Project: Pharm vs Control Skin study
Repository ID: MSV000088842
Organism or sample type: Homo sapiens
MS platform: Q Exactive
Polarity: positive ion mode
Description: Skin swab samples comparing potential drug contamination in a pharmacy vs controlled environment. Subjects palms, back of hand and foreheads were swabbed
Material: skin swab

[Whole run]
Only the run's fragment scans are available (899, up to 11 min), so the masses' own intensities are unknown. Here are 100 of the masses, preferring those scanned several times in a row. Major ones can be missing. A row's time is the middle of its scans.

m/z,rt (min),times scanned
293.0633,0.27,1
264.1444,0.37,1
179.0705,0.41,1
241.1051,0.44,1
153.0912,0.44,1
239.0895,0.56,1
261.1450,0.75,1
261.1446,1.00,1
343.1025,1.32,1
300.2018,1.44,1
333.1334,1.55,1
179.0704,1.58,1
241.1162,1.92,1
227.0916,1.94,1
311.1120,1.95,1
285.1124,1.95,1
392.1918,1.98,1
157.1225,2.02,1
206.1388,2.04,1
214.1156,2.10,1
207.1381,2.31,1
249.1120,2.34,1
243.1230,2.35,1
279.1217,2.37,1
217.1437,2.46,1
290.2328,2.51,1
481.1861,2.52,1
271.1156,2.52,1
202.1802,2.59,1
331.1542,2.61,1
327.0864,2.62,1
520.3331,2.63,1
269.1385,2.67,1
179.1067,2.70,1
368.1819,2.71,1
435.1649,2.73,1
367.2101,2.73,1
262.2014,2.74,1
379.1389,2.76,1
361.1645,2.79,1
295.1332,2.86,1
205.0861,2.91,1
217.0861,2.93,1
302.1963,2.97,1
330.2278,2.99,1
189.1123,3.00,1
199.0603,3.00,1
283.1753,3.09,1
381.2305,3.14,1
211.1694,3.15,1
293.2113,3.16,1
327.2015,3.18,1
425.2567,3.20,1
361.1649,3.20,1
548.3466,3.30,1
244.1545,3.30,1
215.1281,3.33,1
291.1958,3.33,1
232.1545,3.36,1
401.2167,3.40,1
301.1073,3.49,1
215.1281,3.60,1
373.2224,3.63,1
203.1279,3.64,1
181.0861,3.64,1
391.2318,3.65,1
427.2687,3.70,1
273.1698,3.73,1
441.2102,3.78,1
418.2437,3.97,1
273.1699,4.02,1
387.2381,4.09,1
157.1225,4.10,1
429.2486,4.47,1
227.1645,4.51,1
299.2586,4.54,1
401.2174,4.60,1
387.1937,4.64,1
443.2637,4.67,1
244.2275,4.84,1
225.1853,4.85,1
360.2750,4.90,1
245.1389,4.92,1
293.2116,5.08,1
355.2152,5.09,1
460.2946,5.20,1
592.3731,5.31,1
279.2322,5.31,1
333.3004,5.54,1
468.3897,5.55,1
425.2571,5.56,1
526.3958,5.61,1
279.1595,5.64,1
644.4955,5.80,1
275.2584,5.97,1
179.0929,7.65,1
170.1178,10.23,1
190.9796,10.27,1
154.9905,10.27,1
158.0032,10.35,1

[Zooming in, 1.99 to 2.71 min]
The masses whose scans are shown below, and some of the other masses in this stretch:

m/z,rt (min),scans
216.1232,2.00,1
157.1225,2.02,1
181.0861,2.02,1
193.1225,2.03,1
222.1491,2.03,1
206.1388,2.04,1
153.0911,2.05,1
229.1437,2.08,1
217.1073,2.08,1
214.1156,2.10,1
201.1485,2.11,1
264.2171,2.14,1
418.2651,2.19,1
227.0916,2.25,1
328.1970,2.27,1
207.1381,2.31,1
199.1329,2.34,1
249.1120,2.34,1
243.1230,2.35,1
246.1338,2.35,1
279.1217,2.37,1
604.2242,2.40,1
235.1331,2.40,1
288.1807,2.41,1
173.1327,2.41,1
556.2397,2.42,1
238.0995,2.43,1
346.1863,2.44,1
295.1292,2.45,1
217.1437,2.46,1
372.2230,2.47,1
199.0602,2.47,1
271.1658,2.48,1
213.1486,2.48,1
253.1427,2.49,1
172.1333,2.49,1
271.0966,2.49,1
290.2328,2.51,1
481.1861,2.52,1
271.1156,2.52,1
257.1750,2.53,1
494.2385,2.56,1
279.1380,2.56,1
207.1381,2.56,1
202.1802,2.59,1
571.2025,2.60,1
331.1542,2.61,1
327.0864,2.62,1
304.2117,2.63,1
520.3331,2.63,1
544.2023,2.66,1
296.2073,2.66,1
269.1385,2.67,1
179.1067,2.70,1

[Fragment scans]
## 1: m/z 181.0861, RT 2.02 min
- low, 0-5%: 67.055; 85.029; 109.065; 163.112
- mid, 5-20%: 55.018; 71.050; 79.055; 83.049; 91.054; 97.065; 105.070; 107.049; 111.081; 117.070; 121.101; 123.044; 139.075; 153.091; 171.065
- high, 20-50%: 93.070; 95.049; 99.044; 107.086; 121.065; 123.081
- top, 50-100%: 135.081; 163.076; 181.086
Ion formula C10H13O3+; adduct and structure open. Possibly formed in the source.
Peaks:
  55.018: C3H3O+
  67.055: C5H7+
  71.050: C4H7O+
  79.055: C6H7+
  83.049: C5H7O+ (C5H6O2 lost)
  85.029: C4H5O2+ (C6H8O lost)
  91.054: C7H7+ (C3H6O3 lost)
  93.070: C7H9+ (C3H4O3 lost)
  95.049: C6H7O+ (C4H6O2 lost)
  97.065: C6H9O+ (C4H4O2 lost)
  99.044: C5H7O2+ (C5H6O lost)
  105.070: C8H9+ (C2H4O3 lost)
  107.049: C7H7O+ (C3H6O2 lost)
  107.086: C8H11+ (C2H2O3 lost)
  109.065: C7H9O+ (C3H4O2 lost)
  111.081: C7H11O+ (C3H2O2 lost)
  117.070: C9H9+ (CH2O2 + H2O lost)
  121.065: C8H9O+ (C2H4O2 lost)
  123.044: C7H7O2+ (C3H6O lost)
  123.081: C8H11O+ (C2H2O2 lost)
  135.081: C9H11O+ (CH2O2 lost)
  139.075: C8H11O2+ (C2H2O lost)
  153.091: C9H13O2+ (CO lost)
  163.076: C10H11O2+ (H2O lost)
  181.086: precursor

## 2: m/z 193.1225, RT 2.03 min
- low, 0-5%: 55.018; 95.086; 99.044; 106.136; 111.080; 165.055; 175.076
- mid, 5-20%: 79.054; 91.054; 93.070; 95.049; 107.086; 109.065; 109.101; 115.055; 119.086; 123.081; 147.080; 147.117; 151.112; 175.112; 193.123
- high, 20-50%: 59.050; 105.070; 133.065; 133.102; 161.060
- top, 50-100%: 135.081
Ion formula C12H17O2+; adduct and structure open.
Peaks:
  59.050: C3H7O+
  79.054: C6H7+
  91.054: C7H7+
  93.070: C7H9+
  95.049: C6H7O+ (C6H10O lost)
  99.044: C5H7O2+ (C7H10 lost)
  105.070: C8H9+ (C4H8O2 lost)
  107.086: C8H11+ (C4H6O2 lost)
  109.065: C7H9O+ (C5H8O lost)
  109.101: C8H13+ (C4H4O2 lost)
  111.080: C7H11O+ (C5H6O lost)
  115.055: C9H7+
  119.086: C9H11+ (C3H6O2 lost)
  123.081: C8H11O+ (C4H6O lost)
  133.065: C9H9O+ (C3H8O lost)
  133.102: C10H13+ (C2H4O2 lost)
  135.081: C9H11O+ (C3H6O lost)
  147.080: C10H11O+ (C2H6O lost)
  147.117: C11H15+ (CH2O2 lost)
  151.112: C10H15O+ (C2H2O lost)
  175.112: C12H15O+ (H2O lost)
  193.123: precursor

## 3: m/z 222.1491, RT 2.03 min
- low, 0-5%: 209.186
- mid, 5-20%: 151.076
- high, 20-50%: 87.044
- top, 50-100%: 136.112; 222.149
Ion formula C13H20NO2+; adduct and structure open.
Peaks:
  87.044: C4H7O2+
  136.112: C9H14N+ (C4H6O2 lost)
  151.076: C9H11O2+ (C4H9N lost)
  222.149: precursor

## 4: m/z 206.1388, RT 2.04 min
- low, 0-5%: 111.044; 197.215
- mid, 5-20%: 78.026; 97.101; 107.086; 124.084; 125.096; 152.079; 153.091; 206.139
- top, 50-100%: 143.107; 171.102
Likely formula C9H16O4 ([M+NH4]+, ion C9H20NO4+).
Possible structures for C9H16O4 [M+NH4]+ (probability):
  2-hydroxy-7-methyl-6-oxooctanoic acid, CC(C)C(=O)CCCC(O)C(=O)O 0.05
  2-propan-2-ylhexanedioic acid, CC(C)C(CCCC(=O)O)C(=O)O 0.05
  Azelaic acid, O=C(O)CCCCCCCC(=O)O 0.04
  2-hydroxy-3-methyl-3-(oxolan-2-yl)butanoic acid, CC(C)(C1CCCO1)C(O)C(=O)O 0.03
  2-hydroxy-5-methyl-2-(2-oxoethyl)hexanoic acid, CC(C)CCC(O)(CC=O)C(=O)O 0.03
  other 0.80
Peaks:
  97.101: C7H13+
  107.086: C8H11+
  125.096: C8H13O+
  143.107: C8H15O2+ (CH5NO2 lost)
  153.091: C9H13O2+ (2 H2O + NH3 lost)
  171.102: C9H15O3+ (H2O + NH3 lost)
  206.139: precursor

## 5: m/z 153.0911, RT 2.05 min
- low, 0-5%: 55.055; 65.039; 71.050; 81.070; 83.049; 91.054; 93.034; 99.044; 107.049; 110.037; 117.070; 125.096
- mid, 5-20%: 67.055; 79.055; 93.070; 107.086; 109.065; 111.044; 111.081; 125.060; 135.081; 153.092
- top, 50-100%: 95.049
Ion formula C9H13O2+; adduct and structure open.
Peaks:
  55.055: C4H7+ (C5H6O2 lost)
  67.055: C5H7+ (C4H6O2 lost)
  79.055: C6H7+ (C3H6O2 lost)
  93.070: C7H9+ (C2H4O2 lost)
  95.049: C6H7O+ (C3H6O lost)
  107.086: C8H11+ (CH2O2 lost)
  109.065: C7H9O+ (C2H4O lost)
  111.044: C6H7O2+ (C3H6 lost)
  111.081: C7H11O+ (C2H2O lost)
  117.070: C9H9+ (2 H2O lost)
  125.060: C7H9O2+ (C2H4 lost)
  135.081: C9H11O+ (H2O lost)
  153.092: precursor

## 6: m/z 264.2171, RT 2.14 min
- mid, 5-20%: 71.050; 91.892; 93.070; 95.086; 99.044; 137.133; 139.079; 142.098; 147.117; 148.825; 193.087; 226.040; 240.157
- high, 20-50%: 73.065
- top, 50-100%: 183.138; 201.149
Ion formula C13H30NO4+; adduct and structure open.
Peaks:
  71.050: C4H7O+
  73.065: C4H9O+
  93.070: C7H9+
  95.086: C7H11+
  99.044: C5H7O2+
  137.133: C10H17+
  147.117: C11H15+
  183.138: C11H19O2+
  201.149: C11H21O3+

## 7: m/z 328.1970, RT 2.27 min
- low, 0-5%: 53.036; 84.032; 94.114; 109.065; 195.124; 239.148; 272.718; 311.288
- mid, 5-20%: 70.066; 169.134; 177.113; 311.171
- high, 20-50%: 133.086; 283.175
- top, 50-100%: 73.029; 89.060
Ion formula C13H30NO8+; adduct and structure open. Likely class: Carboxylic acids and derivatives.
Peaks:
  73.029: C3H5O2+
  89.060: C4H9O2+
  133.086: C6H13O3+
  177.113: C8H17O4+
  239.148: C10H23O6+ (C3H7NO2 lost)
  283.175: C12H27O7+ (CH3NO lost)
  311.171: C13H27O8+ (NH3 lost)

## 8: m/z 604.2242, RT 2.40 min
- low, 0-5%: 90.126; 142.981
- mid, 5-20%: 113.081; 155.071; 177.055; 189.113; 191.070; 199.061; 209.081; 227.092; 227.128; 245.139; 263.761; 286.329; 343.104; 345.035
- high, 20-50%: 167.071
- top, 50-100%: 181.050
Likely formula C26H34O15 ([M+NH4]+, ion C26H38NO15+). Likely class: Tannins.
Possible structures for C26H34O15 [M+NH4]+ (probability):
  COc1cc(C(=O)OCC2OC(OC(CO)C(O)c3cc(OC)c(O)c(OC)c3)C(O)C(O)C2O)cc(OC)c1O 0.45
  COc1cc(C(=O)OCC2OC(Oc3c(OC)cc(C(O)C(O)CO)cc3OC)C(O)C(O)C2O)cc(OC)c1O (in silico) 0.10
  other 0.45
Peaks:
  155.071: C8H11O3+
  167.071: C9H11O3+
  177.055: C10H9O3+
  181.050: C9H9O4+
  189.113: C9H17O4+
  191.070: C11H11O3+
  199.061: C9H11O5+
  209.081: C11H13O4+
  227.092: C11H15O5+
  227.128: C12H19O4+
  245.139: C12H21O5+

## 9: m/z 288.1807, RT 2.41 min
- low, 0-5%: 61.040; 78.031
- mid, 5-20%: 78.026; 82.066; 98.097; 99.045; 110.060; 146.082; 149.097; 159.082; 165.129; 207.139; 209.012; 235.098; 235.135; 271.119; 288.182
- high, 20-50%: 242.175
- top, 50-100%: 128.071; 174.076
Likely formula C14H25NO5 ([M+H]+, ion C14H26NO5+). Likely class: Carboxylic acids and derivatives.
Peaks:
  82.066: C5H8N+
  98.097: C6H12N+
  99.045: C5H7O2+
  110.060: C6H8NO+
  128.071: C6H10NO2+
  146.082: C6H12NO3+
  149.097: C10H13O+
  174.076: C7H12NO4+
  207.139: C13H19O2+
  242.175: C13H24NO3+ (CH2O2 lost)
  288.182: precursor

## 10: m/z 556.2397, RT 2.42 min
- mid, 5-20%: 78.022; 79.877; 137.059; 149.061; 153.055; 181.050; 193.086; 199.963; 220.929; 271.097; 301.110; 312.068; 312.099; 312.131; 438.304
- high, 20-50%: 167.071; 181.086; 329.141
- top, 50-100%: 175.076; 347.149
Likely formula C26H34O12 ([M+NH4]+, ion C26H38NO12+). Likely class: 2-arylbenzofuran flavonoids.
Peaks:
  137.059: C8H9O2+
  149.061: C9H9O2+
  153.055: C8H9O3+
  167.071: C9H11O3+
  175.076: C11H11O2+
  181.050: C9H9O4+
  181.086: C10H13O3+
  193.086: C11H13O3+
  271.097: C16H15O4+
  301.110: C20H15NO2+•
  347.149: C19H23O6+

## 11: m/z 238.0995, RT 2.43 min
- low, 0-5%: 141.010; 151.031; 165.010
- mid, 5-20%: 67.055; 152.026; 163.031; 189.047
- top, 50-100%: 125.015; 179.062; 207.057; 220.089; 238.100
C13H16ClNO, seen as [M+H]+. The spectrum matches Ketamine, CNC1(c2ccccc2Cl)CCCCC1=O (MSI level 2). Compound class: Benzene and substituted derivatives.
Peaks:
  67.055: C5H7+
  125.015: C7H6Cl+ chlorobenzyl
  141.010: C7H6ClO+ (C6H11N lost)
  151.031: C9H8Cl+ (C4H9NO lost)
  152.026: C8H7ClN+ (C5H10O lost)
  163.031: C10H8Cl+ (C3H9NO lost)
  165.010: C9H6ClO+ (C4H11N lost)
  179.062: C11H12Cl+ (C2H5NO lost)
  189.047: C12H10Cl+
  207.057: C12H12ClO+ (CH5N lost)
  220.089: C13H15ClN+ (H2O lost)
  238.100: precursor

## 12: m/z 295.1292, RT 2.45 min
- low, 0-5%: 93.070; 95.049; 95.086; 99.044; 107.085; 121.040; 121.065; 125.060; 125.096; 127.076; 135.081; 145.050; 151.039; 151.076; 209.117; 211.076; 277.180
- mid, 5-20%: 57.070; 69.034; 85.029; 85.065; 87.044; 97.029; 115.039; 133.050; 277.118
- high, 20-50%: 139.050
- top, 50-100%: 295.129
Ion formula C14H19N2O5+; adduct and structure open.
Peaks:
  57.070: C4H9+
  69.034: C4H5O+
  85.029: C4H5O2+
  85.065: C5H9O+
  87.044: C4H7O2+
  93.070: C7H9+
  95.049: C6H7O+
  95.086: C7H11+
  97.029: C5H5O2+
  99.044: C5H7O2+
  107.085: C8H11+
  115.039: C5H7O3+
  121.040: C6H5N2O+
  121.065: C8H9O+
  125.060: C7H9O2+
  125.096: C8H13O+
  127.076: C7H11O2+
  133.050: C5H9O4+
  135.081: C9H11O+
  139.050: C6H7N2O2+
  145.050: C6H9O4+
  151.039: C8H7O3+
  151.076: C9H11O2+
  209.117: C12H17O3+ (C2H2N2O2 lost)
  277.118: C14H17N2O4+ (H2O lost)
  295.129: precursor

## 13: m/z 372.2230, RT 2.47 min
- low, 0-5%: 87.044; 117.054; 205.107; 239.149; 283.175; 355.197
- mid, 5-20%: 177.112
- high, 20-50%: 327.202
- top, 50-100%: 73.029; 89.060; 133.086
Likely formula C15H30O9 ([M+NH4]+, ion C15H34NO9+). Likely class: Carboxylic acids and derivatives.
Possible structures for C15H30O9 [M+NH4]+ (probability):
  O=COCCOCCOCCOCCOCCOCCOCCO (in silico) 0.22
  O=C(O)CCOCCOCCOCCOCCOCCOCCO 0.05
  other 0.73
Peaks:
  73.029: C3H5O2+
  89.060: C4H9O2+
  133.086: C6H13O3+
  177.112: C8H17O4+
  327.202: C14H31O8+ (CH3NO lost)
  355.197: C15H31O9+ (NH3 lost)

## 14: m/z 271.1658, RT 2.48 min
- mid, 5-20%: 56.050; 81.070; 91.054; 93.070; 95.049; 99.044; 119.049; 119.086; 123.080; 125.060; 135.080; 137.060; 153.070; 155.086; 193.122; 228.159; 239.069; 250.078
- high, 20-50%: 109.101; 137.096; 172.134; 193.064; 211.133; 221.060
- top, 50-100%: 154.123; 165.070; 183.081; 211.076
Ion formula C13H23N2O4+; adduct and structure open. This ion alone may not settle the call.
Peaks:
  56.050: C3H6N+
  81.070: C6H9+
  91.054: C7H7+
  93.070: C7H9+
  95.049: C6H7O+
  99.044: C5H7O2+
  109.101: C8H13+
  119.049: C8H7O+
  119.086: C9H11+
  123.080: C8H11O+
  125.060: C7H9O2+
  135.080: C9H11O+
  137.060: C8H9O2+
  137.096: C9H13O+
  153.070: C12H9+
  154.123: C9H16NO+
  155.086: C12H11+
  172.134: C9H18NO2+ (C4H5NO2 lost)
  193.122: C12H17O2+ (CH6N2O2 lost)
  211.133: C12H19O3+ (CH4N2O lost)
  228.159: C12H22NO3+ (HNCO lost)

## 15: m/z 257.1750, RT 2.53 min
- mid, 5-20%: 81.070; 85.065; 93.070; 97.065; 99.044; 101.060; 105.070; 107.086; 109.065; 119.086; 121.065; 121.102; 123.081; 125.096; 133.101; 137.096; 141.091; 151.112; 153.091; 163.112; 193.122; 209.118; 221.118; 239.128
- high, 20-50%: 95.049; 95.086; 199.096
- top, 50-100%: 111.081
Ion formula C14H25O4+; adduct and structure open.
Peaks:
  81.070: C6H9+
  85.065: C5H9O+
  93.070: C7H9+
  95.049: C6H7O+
  95.086: C7H11+
  97.065: C6H9O+
  99.044: C5H7O2+
  101.060: C5H9O2+
  105.070: C8H9+
  107.086: C8H11+
  109.065: C7H9O+
  111.081: C7H11O+
  119.086: C9H11+
  121.065: C8H9O+
  121.102: C9H13+
  123.081: C8H11O+
  125.096: C8H13O+
  133.101: C10H13+
  137.096: C9H13O+
  141.091: C8H13O2+
  151.112: C10H15O+
  153.091: C9H13O2+
  163.112: C11H15O+
  193.122: C12H17O2+
  199.096: C10H15O4+ (C4H10 lost)
  209.118: C12H17O3+

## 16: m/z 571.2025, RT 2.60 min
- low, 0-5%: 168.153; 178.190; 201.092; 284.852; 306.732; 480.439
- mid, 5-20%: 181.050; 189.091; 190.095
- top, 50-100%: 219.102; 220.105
Ion formula probably C26H35O14+.
Peaks:
  181.050: C9H9O4+
  189.091: C12H13O2+
  219.102: C13H15O3+

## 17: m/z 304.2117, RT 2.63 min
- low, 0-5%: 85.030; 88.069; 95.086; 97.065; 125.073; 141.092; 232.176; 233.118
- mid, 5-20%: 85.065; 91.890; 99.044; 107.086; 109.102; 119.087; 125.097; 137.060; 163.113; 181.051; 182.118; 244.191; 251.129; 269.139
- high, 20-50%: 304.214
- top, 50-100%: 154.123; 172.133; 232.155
Tentative formulas, best first: C15H30NO5+, score 0.51. Top candidate: [M+H]+ of C15H29NO5. Assuming C15H30NO5+: assigned product ions: 244.191 C13H26NO3+, 232.155 C11H22NO4+, 172.133 C9H18NO2+, 163.113 C11H15O+, 154.123 C9H16NO+, 141.092 C8H13O2+, 137.060 C8H9O2+, 125.097 C8H13O+, 119.087 C9H11+, 109.102 C8H13+, 107.086 C8H11+, 99.044 C5H7O2+, 97.065 C6H9O+, 95.086 C7H11+, 85.065 C5H9O+. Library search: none.

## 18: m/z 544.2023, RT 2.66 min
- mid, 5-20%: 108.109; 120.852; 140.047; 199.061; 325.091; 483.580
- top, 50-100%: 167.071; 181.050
Likely formula C24H30O13 ([M+NH4]+, ion C24H34NO13+). Likely class: Tannins.
Possible structures for C24H30O13 [M+NH4]+ (probability):
  COc1cc(C(=O)OCC2OC(Oc3c(OC)cc(CO)cc3OC)C(O)C(O)C2O)cc(OC)c1O (in silico) 0.18
  COc1cc(COC2OC(COC(=O)c3cc(OC)c(O)c(OC)c3)C(O)C(O)C2O)cc(OC)c1O (in silico) 0.03
  other 0.79
Peaks:
  167.071: C9H11O3+
  181.050: C9H9O4+
  199.061: C9H11O5+

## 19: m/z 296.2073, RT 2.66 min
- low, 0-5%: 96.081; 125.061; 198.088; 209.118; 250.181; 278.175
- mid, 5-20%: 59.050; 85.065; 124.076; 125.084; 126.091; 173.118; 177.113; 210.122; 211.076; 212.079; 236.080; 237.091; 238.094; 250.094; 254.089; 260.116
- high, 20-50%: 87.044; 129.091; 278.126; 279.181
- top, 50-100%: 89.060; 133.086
Likely formula C13H29NO6 ([M+H]+, ion C13H30NO6+).
Peaks:
  59.050: C3H7O+
  85.065: C5H9O+
  87.044: C4H7O2+
  89.060: C4H9O2+
  96.081: C6H10N+
  124.076: C7H10NO+
  125.061: C7H9O2+
  126.091: C7H12NO+
  129.091: C7H13O2+
  133.086: C6H13O3+
  177.113: C8H17O4+
  279.181: C13H27O6+ (NH3 lost)

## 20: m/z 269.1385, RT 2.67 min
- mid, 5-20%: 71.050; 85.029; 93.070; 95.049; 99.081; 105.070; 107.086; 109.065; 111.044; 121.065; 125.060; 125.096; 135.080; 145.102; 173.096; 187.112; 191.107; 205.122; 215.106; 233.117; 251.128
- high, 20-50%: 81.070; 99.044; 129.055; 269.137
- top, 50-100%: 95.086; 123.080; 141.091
Ion formula C14H21O5+; adduct and structure open.
Peaks:
  71.050: C4H7O+
  81.070: C6H9+
  85.029: C4H5O2+
  93.070: C7H9+
  95.049: C6H7O+
  95.086: C7H11+
  99.044: C5H7O2+
  99.081: C6H11O+
  105.070: C8H9+
  107.086: C8H11+
  109.065: C7H9O+
  111.044: C6H7O2+
  121.065: C8H9O+
  123.080: C8H11O+
  125.060: C7H9O2+
  125.096: C8H13O+
  129.055: C6H9O3+
  135.080: C9H11O+
  141.091: C8H13O2+
  145.102: C11H13+
  173.096: C12H13O+
  187.112: C13H15O+
  191.107: C12H15O2+ (C2H6O3 lost)
  205.122: C13H17O2+ (CH2O2 + H2O lost)
  215.106: C14H15O2+ (3 H2O lost)
  233.117: C14H17O3+ (2 H2O lost)
  251.128: C14H19O4+ (H2O lost)
  269.137: precursor

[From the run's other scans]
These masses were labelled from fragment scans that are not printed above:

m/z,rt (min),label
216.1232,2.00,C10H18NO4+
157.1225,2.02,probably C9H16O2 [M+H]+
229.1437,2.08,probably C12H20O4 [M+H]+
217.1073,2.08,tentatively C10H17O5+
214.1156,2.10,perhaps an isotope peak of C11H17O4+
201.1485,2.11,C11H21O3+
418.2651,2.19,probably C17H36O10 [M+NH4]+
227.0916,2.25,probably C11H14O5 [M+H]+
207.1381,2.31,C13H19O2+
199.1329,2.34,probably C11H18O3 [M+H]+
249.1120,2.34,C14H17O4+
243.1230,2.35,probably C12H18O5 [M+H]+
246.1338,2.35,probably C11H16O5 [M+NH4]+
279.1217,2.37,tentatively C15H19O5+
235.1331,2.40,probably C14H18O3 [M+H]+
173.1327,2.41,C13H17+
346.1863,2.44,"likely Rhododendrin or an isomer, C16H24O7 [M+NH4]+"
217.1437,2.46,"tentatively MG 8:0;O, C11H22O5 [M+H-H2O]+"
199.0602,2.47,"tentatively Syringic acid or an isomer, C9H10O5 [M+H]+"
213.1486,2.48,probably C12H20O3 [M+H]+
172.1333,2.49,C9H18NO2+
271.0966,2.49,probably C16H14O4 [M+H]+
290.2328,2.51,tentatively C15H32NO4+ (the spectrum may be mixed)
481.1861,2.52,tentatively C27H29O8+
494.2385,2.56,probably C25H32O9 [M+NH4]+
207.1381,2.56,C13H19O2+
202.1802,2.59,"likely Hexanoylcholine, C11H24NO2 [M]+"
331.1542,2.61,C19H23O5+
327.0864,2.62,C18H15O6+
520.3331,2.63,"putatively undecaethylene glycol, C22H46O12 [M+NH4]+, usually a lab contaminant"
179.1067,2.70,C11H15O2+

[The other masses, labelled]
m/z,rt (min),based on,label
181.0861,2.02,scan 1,C10H13O3+
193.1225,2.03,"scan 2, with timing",probably [M+H-2H2O]+ of the molecule that gives 229.1437 (C12H20O4)
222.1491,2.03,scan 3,C13H20NO2+
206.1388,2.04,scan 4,probably C9H16O4 [M+NH4]+
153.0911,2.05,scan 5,C9H13O2+
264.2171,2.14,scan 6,C13H30NO4+
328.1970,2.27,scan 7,C13H30NO8+
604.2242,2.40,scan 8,probably C26H34O15 [M+NH4]+
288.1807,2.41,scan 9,probably C14H25NO5 [M+H]+
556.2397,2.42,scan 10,probably C26H34O12 [M+NH4]+
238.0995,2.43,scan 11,"putatively Ketamine, C13H16ClNO [M+H]+"
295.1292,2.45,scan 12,C14H19N2O5+
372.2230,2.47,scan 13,probably C15H30O9 [M+NH4]+
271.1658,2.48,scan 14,probably C13H23N2O4+
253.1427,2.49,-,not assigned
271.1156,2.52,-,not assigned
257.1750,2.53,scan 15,C14H25O4+
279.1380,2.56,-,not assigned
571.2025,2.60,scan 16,tentatively C26H35O14+
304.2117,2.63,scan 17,not assigned
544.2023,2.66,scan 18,probably C24H30O13 [M+NH4]+
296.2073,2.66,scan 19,"probably C13H29NO6 [M+H]+, in a PEG-type series, so probably a contaminant"
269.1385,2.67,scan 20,C14H21O5+

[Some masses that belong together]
- At 2.08 min, 2 masses probably come from one molecule, C12H20O4: 229.1437 [M+H]+ and 193.1225 [M+H-2H2O]+.